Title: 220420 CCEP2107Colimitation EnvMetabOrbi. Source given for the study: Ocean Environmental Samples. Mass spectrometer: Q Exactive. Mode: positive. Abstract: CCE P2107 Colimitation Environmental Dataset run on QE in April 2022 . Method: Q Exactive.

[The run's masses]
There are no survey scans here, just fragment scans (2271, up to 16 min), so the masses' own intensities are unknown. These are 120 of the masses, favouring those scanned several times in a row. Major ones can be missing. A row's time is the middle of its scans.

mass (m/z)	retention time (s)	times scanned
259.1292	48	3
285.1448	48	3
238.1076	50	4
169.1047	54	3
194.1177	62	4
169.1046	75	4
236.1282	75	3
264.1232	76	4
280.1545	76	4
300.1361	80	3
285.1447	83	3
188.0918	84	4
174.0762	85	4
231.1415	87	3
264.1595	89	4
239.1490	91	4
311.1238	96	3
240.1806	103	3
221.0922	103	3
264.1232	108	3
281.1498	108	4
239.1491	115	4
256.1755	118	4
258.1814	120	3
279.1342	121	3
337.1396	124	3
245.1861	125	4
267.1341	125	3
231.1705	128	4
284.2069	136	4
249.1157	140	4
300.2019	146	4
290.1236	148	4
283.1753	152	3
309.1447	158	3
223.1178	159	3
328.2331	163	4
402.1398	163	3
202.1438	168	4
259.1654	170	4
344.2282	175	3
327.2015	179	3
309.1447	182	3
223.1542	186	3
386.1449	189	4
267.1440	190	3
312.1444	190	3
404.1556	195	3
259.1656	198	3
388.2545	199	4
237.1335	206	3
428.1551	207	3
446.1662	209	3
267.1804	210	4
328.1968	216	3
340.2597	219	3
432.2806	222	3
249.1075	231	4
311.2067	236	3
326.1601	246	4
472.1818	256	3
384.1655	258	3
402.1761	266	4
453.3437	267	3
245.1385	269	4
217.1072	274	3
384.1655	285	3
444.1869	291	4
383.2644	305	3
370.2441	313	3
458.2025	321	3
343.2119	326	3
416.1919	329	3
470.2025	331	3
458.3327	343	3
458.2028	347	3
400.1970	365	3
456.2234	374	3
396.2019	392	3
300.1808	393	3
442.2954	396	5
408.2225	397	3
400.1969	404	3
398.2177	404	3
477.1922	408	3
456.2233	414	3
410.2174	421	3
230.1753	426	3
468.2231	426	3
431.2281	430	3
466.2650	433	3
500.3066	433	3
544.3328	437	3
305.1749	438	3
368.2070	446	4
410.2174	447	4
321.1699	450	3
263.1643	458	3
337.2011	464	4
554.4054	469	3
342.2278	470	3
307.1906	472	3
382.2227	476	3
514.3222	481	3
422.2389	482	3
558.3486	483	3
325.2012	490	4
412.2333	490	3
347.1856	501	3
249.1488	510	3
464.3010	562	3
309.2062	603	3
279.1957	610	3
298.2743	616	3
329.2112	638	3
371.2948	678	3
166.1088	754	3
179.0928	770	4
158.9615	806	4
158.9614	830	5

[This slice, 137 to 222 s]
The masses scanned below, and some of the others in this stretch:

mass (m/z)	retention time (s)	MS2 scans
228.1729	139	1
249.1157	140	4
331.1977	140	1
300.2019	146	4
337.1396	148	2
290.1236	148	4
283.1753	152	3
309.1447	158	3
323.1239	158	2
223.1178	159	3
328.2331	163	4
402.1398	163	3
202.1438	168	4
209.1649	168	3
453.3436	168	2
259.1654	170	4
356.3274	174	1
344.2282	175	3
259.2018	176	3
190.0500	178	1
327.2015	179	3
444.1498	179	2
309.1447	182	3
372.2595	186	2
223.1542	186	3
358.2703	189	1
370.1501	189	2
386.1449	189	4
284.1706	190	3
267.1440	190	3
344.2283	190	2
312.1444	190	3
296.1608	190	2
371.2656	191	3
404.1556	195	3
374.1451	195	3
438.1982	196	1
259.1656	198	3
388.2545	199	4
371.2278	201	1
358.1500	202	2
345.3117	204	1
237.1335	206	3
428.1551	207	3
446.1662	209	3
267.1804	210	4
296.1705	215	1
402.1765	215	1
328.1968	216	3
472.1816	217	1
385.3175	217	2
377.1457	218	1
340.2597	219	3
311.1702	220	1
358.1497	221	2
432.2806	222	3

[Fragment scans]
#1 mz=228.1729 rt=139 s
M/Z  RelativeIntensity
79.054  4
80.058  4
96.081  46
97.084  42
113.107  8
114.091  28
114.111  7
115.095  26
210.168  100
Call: By mass alone: 96.081 C6H10N+.

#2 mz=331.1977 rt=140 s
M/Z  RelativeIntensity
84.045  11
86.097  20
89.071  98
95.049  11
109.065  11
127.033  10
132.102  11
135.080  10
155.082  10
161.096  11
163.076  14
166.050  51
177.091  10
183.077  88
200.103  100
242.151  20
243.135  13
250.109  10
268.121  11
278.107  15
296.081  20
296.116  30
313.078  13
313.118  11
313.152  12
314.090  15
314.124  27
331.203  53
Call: Tentative composition C14H27N4O5+.
Structure candidates for C14H26N4O5 [M+H]+, most likely first:
  Ala-Gln-Ile, CCC(C)C(NC(=O)C(CCC(N)=O)NC(=O)C(C)N)C(=O)O, p=0.29
  Ala-Gln-Leu, CC(C)CC(NC(=O)C(CCC(N)=O)NC(=O)C(C)N)C(=O)O, p=0.09
  something else, p=0.62
Fragment ions:
  243.135: C11H19N2O4+ (loss of C3H8N2O)
  242.151: C11H20N3O3+ (loss of C3H7NO2)
  200.103: C8H14N3O3+
  183.077: C8H11N2O3+
  177.091: C11H13O2+
  166.050: C8H8NO3+
  163.076: C10H11O2+
  161.096: C11H13O+
  155.082: C7H11N2O2+
  135.080: C9H11O+
  132.102: C6H14NO2+
  109.065: C7H9O+
  95.049: C6H7O+
  89.071: C3H9N2O+
  86.097: C5H12N+
  84.045: C4H6NO+

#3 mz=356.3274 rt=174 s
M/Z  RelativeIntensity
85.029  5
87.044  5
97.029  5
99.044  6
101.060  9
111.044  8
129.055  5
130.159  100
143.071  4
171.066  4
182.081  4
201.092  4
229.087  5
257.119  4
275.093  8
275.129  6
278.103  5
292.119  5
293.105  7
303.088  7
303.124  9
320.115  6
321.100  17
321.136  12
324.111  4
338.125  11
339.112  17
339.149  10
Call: By mass alone: 130.159 C8H20N+, 111.044 C6H7O2+, 101.060 C5H9O2+, 99.044 C5H7O2+. Ranked ion formulas (unconfirmed): C20H42N3O2+, score 0.09.

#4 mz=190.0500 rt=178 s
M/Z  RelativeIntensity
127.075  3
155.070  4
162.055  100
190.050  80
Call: [M+H]+ of C10H7NO3; best candidate, uncertain: Kynurenic acid, O=C(O)c1cc(=O)c2ccccc2[nH]1.
Structure candidates for C10H7NO3 [M+H]+, most likely first:
  Kynurenic acid, O=C(O)c1cc(=O)c2ccccc2[nH]1, p=0.63
  8-hydroxy-2-quinolinecarboxylic acid, O=C(O)c1ccc2cccc(O)c2n1, p=0.06
  something else, p=0.31
Fragment ions:
  190.050: C10H8NO3+ precursor
  162.055: C9H8NO2+ (loss of CO)

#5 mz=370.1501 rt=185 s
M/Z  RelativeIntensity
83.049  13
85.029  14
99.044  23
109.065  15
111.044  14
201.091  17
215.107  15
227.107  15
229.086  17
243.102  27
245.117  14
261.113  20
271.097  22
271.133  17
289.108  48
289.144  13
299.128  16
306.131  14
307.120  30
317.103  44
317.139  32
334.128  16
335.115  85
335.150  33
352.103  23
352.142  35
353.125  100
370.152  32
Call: Composition C17H24NO8+; not identified further.
Fragment ions:
  370.152: C17H24NO8+ precursor
  317.103: C17H17O6+ (loss of 2 H2O + NH3)
  289.108: C16H17O5+
  271.097: C16H15O4+
  261.113: C15H17O4+
  245.117: C15H17O3+
  243.102: C15H15O3+
  229.086: C14H13O3+
  227.107: C15H15O2+
  215.107: C14H15O2+
  201.091: C13H13O2+
  111.044: C6H7O2+
  109.065: C7H9O+
  99.044: C5H7O2+
  85.029: C4H5O2+
  83.049: C5H7O+

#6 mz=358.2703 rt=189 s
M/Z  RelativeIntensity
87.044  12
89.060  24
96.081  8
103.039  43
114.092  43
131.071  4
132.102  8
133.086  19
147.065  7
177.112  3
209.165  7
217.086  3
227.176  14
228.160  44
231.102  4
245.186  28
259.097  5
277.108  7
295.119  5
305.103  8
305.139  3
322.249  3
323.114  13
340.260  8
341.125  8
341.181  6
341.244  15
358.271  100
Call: [M+H]+ of C18H35N3O4; best candidate, uncertain: 6-[6-(6-aminohexanoylamino)hexanoylamino]hexanoic acid, NCCCCCC(=O)NCCCCCC(=O)NCCCCCC(=O)O.
Structure candidates for C18H35N3O4 [M+H]+, most likely first:
  6-[6-(6-aminohexanoylamino)hexanoylamino]hexanoic acid, NCCCCCC(=O)NCCCCCC(=O)NCCCCCC(=O)O, p=0.68
  something else, p=0.32
Fragment ions:
  358.271: C18H36N3O4+ precursor
  341.244: C18H33N2O4+ (loss of NH3)
  340.260: C18H34N3O3+ (loss of H2O)
  322.249: C18H32N3O2+ (loss of 2 H2O)
  245.186: C12H25N2O3+
  228.160: C12H22NO3+
  227.176: C12H23N2O2+
  209.165: C12H21N2O+
  147.065: C6H11O4+
  132.102: C6H14NO2+
  131.071: C6H11O3+
  114.092: C6H12NO+
  103.039: C4H7O3+
  96.081: C6H10N+
  87.044: C4H7O2+

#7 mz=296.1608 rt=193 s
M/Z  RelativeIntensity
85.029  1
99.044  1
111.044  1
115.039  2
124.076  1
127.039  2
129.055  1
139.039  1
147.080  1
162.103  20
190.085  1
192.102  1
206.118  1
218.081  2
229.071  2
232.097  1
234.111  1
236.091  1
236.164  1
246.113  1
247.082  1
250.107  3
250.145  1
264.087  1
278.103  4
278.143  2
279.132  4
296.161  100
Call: C14H22N3O4+; most likely C14H21N3O4 as [M+H]+. No structure assigned. A better scan would help confirm this.
Structure candidates for C14H21N3O4 [M+H]+, most likely first:
  Cc1cc2nc(N)n(CC(O)C(O)C(O)CO)c2cc1C (in silico), p=0.16
  something else, p=0.84
Fragment ions:
  296.161: C14H22N3O4+ precursor
  250.107: C13H16NO4+ (loss of CH6N2)
  236.091: C12H14NO4+ (loss of C2H8N2)
  232.097: C13H14NO3+
  218.081: C12H12NO3+
  206.118: C12H16NO2+ (loss of C2H6N2O2)
  192.102: C11H14NO2+
  162.103: C9H12N3+
  147.080: C10H11O+
  139.039: C7H7O3+
  129.055: C6H9O3+
  127.039: C6H7O3+
  124.076: C7H10NO+
  115.039: C5H7O3+
  111.044: C6H7O2+
  99.044: C5H7O2+

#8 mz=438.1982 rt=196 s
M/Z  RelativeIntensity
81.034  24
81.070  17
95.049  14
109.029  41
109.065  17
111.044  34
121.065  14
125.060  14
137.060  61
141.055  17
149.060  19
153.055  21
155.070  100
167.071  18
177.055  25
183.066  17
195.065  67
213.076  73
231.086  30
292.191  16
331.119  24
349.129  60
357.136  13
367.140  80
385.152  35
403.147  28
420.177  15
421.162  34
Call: Tentative composition C18H32NO11+.
Fragment ions:
  367.140: C18H23O8+
  349.129: C18H21O7+
  292.191: C17H26NO3+
  231.086: C10H15O6+
  213.076: C10H13O5+
  195.065: C10H11O4+
  183.066: C9H11O4+
  177.055: C10H9O3+
  167.071: C9H11O3+
  155.070: C8H11O3+
  153.055: C8H9O3+
  149.060: C9H9O2+
  141.055: C7H9O3+
  137.060: C8H9O2+
  125.060: C7H9O2+
  121.065: C8H9O+
  111.044: C6H7O2+
  109.065: C7H9O+
  109.029: C6H5O2+
  95.049: C6H7O+
  81.070: C6H9+
  81.034: C5H5O+

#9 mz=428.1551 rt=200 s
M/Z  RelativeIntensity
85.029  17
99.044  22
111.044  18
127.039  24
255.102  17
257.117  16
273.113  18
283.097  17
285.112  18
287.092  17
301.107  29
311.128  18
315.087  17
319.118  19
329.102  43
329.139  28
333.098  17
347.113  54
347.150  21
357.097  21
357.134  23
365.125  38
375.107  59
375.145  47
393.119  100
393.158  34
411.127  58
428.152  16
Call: C19H26NO10+; most likely C19H22O10 as [M+NH4]+. No structure assigned.
Fragment ions:
  428.152: C19H26NO10+ precursor
  393.119: C19H21O9+ (loss of H2O + NH3)
  375.107: C19H19O8+ (loss of 2 H2O + NH3)
  357.097: C19H17O7+
  347.113: C18H19O7+
  333.098: C17H17O7+
  329.102: C18H17O6+
  319.118: C17H19O6+
  315.087: C17H15O6+
  301.107: C17H17O5+
  287.092: C16H15O5+
  285.112: C17H17O4+
  283.097: C17H15O4+
  273.113: C16H17O4+
  257.117: C16H17O3+
  255.102: C16H15O3+
  127.039: C6H7O3+
  111.044: C6H7O2+
  99.044: C5H7O2+
  85.029: C4H5O2+

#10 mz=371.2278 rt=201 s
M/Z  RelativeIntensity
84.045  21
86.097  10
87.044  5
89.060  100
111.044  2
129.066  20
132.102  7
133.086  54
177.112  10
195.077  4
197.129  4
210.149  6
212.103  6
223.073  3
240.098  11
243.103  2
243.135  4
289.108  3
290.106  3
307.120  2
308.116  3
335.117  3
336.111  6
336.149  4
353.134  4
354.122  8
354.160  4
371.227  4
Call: Likely Octaethylene glycol, OCCOCCOCCOCCOCCOCCOCCOCCO (C16H34O9, [M+H]+).
Structure candidates for C16H34O9 [M+H]+, most likely first:
  Octaethylene glycol, OCCOCCOCCOCCOCCOCCOCCOCCO, p=0.74
  something else, p=0.26
Fragment ions:
  371.227: C16H35O9+ precursor
  177.112: C8H17O4+ (piece *CCOCCOCCOCCO)
  133.086: C6H13O3+ (piece *CCOCCOCCO)
  89.060: C4H9O2+ (piece *CCOCCO)
  87.044: C4H7O2+

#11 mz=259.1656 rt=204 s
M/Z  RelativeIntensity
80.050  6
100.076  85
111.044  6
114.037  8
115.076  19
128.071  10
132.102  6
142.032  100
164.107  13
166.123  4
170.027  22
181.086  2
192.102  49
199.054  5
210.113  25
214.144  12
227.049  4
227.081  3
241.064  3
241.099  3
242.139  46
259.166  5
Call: C12H23N2O4+; most likely C12H22N2O4 as [M+H]+. No structure assigned.
Fragment ions:
  259.166: C12H23N2O4+ precursor
  242.139: C12H20NO4+ (loss of NH3)
  214.144: C11H20NO3+ (loss of CH3NO)
  210.113: C11H16NO3+
  192.102: C11H14NO2+
  166.123: C10H16NO+ (loss of C2H7NO3)
  164.107: C10H14NO+
  132.102: C6H14NO2+
  128.071: C6H10NO2+
  115.076: C6H11O2+
  111.044: C6H7O2+
  100.076: C5H10NO+
  80.050: C5H6N+

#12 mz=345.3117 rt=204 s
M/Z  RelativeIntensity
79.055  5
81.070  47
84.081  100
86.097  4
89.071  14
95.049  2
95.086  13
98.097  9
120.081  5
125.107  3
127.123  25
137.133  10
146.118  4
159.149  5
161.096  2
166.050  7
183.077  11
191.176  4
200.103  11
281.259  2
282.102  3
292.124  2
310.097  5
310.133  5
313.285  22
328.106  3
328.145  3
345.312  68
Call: Tentative composition C19H41N2O3+.
Fragment ions:
  345.312: C19H41N2O3+ precursor
  313.285: C18H37N2O2+ (loss of CH4O)
  191.176: C9H23N2O2+
  159.149: C8H19N2O+
  137.133: C10H17+
  127.123: C7H15N2+
  120.081: C8H10N+
  98.097: C6H12N+
  95.086: C7H11+
  89.071: C3H9N2O+
  84.081: C5H10N+
  81.070: C6H9+
  79.055: C6H7+

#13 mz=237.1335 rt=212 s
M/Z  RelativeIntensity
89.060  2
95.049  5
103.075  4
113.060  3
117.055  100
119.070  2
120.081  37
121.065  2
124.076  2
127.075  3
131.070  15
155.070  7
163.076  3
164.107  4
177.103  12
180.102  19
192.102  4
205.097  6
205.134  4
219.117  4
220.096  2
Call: By mass alone: 131.070 C6H11O3+, 120.081 C8H10N+, 117.055 C5H9O3+. Commonly read as 120.081 (phenylalanine immonium), though other structures fit.

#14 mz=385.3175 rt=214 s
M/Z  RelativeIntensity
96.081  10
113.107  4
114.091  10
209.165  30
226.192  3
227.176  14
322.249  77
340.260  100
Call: Losses from the precursor: C2H7N to 340.260. Ranked ion formulas (unconfirmed): C20H41N4O3+, score 0.77. If right, neutral C20H40N4O3, [M+H]+. Under C20H41N4O3+: fragment formulas: 340.260 C18H34N3O3+, 322.249 C18H32N3O2+, 227.176 C12H23N2O2+, 209.165 C12H21N2O+, 114.091 C6H12NO+, 113.107 C6H13N2+, 96.081 C6H10N+.

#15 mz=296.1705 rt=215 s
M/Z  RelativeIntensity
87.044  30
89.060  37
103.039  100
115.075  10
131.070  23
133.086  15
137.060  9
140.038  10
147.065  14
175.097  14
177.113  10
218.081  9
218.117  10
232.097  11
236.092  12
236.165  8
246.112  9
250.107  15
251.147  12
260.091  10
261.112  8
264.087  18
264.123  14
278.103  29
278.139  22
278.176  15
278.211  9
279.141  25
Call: Tentative composition C12H26NO7+. The call may need more than this one scan.
Fragment ions:
  177.113: C8H17O4+
  175.097: C8H15O4+
  147.065: C6H11O4+
  137.060: C8H9O2+
  133.086: C6H13O3+
  131.070: C6H11O3+
  115.075: C6H11O2+
  103.039: C4H7O3+
  89.060: C4H9O2+
  87.044: C4H7O2+

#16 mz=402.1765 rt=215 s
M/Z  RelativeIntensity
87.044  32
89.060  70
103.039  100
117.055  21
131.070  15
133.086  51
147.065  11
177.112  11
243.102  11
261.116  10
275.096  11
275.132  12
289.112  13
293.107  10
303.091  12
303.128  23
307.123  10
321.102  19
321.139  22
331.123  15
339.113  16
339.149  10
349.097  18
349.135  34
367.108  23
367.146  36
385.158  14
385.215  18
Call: C18H28NO9+; most likely C18H24O9 as [M+NH4]+. No structure assigned. A better scan would help confirm this.
Fragment ions:
  243.102: C15H15O3+
  177.112: C8H17O4+
  147.065: C6H11O4+
  133.086: C6H13O3+
  131.070: C6H11O3+
  117.055: C5H9O3+
  103.039: C4H7O3+
  89.060: C4H9O2+
  87.044: C4H7O2+

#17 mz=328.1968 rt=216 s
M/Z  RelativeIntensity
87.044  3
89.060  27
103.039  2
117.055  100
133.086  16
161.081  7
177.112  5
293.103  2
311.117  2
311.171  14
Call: [M+NH4]+ of C13H26O8; a weak lead is COC(=O)COCCOCCOCCOCCOCCO or something close to it.
Structure candidates for C13H26O8 [M+NH4]+, most likely first:
  COC(=O)COCCOCCOCCOCCOCCO, p=0.24
  something else, p=0.76
Fragment ions:
  311.171: C13H27O8+ (loss of NH3)
  177.112: C8H17O4+
  161.081: C7H13O4+
  133.086: C6H13O3+
  117.055: C5H9O3+
  89.060: C4H9O2+

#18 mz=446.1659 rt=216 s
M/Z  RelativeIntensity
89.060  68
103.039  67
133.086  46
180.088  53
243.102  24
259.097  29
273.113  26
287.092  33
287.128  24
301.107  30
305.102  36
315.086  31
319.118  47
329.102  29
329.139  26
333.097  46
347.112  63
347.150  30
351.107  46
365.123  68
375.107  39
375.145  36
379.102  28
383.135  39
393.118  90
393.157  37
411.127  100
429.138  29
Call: C19H28NO11+; most likely C19H24O11 as [M+NH4]+. No structure assigned.
Fragment ions:
  393.118: C19H21O9+ (loss of 2 H2O + NH3)
  383.135: C18H23O9+ (loss of CH5NO2)
  379.102: C18H19O9+
  375.107: C19H19O8+
  365.123: C18H21O8+
  351.107: C17H19O8+
  347.112: C18H19O7+
  333.097: C17H17O7+
  329.102: C18H17O6+
  319.118: C17H19O6+
  315.086: C17H15O6+
  305.102: C16H17O6+
  301.107: C17H17O5+
  287.128: C17H19O4+
  287.092: C16H15O5+
  273.113: C16H17O4+
  243.102: C15H15O3+
  133.086: C6H13O3+
  103.039: C4H7O3+
  89.060: C4H9O2+

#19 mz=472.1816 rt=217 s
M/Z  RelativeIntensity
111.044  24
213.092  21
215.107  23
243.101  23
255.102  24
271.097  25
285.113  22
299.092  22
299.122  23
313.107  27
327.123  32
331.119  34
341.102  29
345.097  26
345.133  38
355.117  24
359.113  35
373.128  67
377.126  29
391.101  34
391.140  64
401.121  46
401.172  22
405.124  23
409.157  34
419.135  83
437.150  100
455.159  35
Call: Composition C21H30NO11+; not identified further.
Fragment ions:
  419.135: C21H23O9+ (loss of 2 H2O + NH3)
  391.140: C20H23O8+
  373.128: C20H21O7+
  359.113: C19H19O7+
  355.117: C20H19O6+
  345.133: C19H21O6+
  345.097: C18H17O7+
  341.102: C19H17O6+
  331.119: C18H19O6+
  327.123: C19H19O5+
  313.107: C18H17O5+
  255.102: C16H15O3+
  243.101: C15H15O3+
  215.107: C14H15O2+
  111.044: C6H7O2+

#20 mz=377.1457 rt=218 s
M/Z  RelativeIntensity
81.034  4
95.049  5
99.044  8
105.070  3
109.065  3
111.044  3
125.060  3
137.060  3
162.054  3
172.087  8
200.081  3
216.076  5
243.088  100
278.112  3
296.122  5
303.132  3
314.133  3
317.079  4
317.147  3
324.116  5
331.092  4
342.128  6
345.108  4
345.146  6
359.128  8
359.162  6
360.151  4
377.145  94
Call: [M+H]+ of C17H20N4O6; best candidate, uncertain: Riboflavin, Cc1cc2nc3c(=O)[nH]c(=O)nc-3n(CC(O)C(O)C(O)CO)c2cc1C.
Structure candidates for C17H20N4O6 [M+H]+, most likely first:
  Riboflavin, Cc1cc2nc3c(=O)[nH]c(=O)nc-3n(CC(O)C(O)C(O)CO)c2cc1C, p=0.57
  Cc1ccc2c(nc3c(=O)[nH]c(=O)nc-3n2CC(O)C(O)C(O)CO)c1C, p=0.05
  something else, p=0.38
Fragment ions:
  377.145: C17H21N4O6+ precursor
  243.088: C12H11N4O2+
  216.076: C11H10N3O2+
  172.087: C10H10N3+
  99.044: C5H7O2+
  95.049: C6H7O+
  81.034: C5H5O+

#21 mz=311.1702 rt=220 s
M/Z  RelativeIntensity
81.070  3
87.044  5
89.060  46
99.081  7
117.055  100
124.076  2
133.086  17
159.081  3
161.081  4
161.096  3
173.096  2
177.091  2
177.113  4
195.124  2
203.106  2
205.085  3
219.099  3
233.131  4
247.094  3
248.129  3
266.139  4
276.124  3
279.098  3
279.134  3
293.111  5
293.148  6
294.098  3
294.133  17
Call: Comes out with scan 17, and together they fit one molecule, C13H26O8, as [M+NH4]+ there and [M+H]+ here. [M+H]+ of C13H26O8; a weak lead is COC(=O)COCCOCCOCCOCCOCCO or something close to it.
Structure candidates for C13H26O8 [M+H]+, most likely first:
  COC(=O)COCCOCCOCCOCCOCCO, p=0.21
  something else, p=0.79
Fragment ions:
  177.113: C8H17O4+
  161.081: C7H13O4+
  133.086: C6H13O3+
  117.055: C5H9O3+
  99.081: C6H11O+
  89.060: C4H9O2+
  87.044: C4H7O2+

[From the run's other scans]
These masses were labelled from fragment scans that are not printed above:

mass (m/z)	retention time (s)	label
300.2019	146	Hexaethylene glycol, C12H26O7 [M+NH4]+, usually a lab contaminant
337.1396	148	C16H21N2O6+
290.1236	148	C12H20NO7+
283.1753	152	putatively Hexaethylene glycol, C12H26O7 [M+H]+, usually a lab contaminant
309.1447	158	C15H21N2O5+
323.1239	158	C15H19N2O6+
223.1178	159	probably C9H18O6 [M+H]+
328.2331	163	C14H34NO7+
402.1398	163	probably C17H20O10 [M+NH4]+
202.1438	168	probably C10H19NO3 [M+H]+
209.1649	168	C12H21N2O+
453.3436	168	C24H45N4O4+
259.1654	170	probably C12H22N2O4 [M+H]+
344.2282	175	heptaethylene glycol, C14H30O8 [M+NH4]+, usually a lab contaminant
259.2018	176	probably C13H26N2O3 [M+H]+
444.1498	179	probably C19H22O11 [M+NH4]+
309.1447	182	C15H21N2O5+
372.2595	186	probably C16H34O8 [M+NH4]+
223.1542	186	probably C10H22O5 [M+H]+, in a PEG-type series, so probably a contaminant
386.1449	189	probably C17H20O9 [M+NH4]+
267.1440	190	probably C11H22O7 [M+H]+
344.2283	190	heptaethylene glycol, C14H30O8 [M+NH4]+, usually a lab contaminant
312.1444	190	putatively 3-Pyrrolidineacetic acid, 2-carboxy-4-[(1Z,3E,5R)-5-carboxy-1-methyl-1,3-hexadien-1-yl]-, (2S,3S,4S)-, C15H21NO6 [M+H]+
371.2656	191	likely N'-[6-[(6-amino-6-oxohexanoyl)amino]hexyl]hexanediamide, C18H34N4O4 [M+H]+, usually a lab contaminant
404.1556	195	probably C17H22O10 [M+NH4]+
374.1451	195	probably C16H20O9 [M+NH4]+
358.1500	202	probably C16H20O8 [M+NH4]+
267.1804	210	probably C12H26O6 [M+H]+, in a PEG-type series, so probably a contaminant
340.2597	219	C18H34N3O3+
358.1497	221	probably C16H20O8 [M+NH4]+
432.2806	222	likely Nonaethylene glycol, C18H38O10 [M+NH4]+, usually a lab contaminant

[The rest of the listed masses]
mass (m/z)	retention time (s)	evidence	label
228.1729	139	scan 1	no label
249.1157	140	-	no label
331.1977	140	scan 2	tentatively C14H27N4O5+
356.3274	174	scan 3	no label
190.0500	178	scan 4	tentatively Kynurenic acid, C10H7NO3 [M+H]+
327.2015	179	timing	probably [M+H]+ of the molecule that gives 344.2282 (heptaethylene glycol), usually a lab contaminant
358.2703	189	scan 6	tentatively 6-[6-(6-aminohexanoylamino)hexanoylamino]hexanoic acid, C18H35N3O4 [M+H]+, usually a lab contaminant
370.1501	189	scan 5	C17H24NO8+
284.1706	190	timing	probably [M+NH4]+ of the molecule that gives 267.1440 (C11H22O7)
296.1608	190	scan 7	probably C14H21N3O4 [M+H]+
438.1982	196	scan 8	tentatively C18H32NO11+
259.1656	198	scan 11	probably C12H22N2O4 [M+H]+
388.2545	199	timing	probably [M+NH4]+ of the molecule that gives 371.2278 (likely Octaethylene glycol), usually a lab contaminant
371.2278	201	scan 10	likely Octaethylene glycol, C16H34O9 [M+H]+, usually a lab contaminant
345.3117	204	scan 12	tentatively C19H41N2O3+
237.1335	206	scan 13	no label
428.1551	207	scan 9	probably C19H22O10 [M+NH4]+
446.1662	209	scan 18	probably C19H24O11 [M+NH4]+
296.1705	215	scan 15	tentatively C12H26NO7+
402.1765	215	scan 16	probably C18H24O9 [M+NH4]+
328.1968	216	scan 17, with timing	probably [M+NH4]+ of the molecule that gives 311.1702 (tentatively COC(=O)COCCOCCOCCOCCOCCO or an isomer), usually a lab contaminant
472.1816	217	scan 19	C21H30NO11+
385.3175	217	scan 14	no label
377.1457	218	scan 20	tentatively Riboflavin, C17H20N4O6 [M+H]+
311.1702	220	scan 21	tentatively COC(=O)COCCOCCOCCOCCOCCO or an isomer, C13H26O8 [M+H]+, usually a lab contaminant

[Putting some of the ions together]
- At 175 s, 2 masses probably come from one molecule, heptaethylene glycol (C14H30O8), usually a lab contaminant: 344.2282 [M+NH4]+ and 327.2015 [M+H]+.
- At 190 s, 2 masses probably come from one molecule, C11H22O7: 267.1440 [M+H]+ and 284.1706 [M+NH4]+.
- At 201 s, 2 masses probably come from one molecule, likely Octaethylene glycol (C16H34O9), usually a lab contaminant: 371.2278 [M+H]+ and 388.2545 [M+NH4]+.
- At 220 s, 2 masses probably come from one molecule, tentatively COC(=O)COCCOCCOCCOCCOCCO or an isomer (C13H26O8), usually a lab contaminant: 311.1702 [M+H]+ and 328.1968 [M+NH4]+.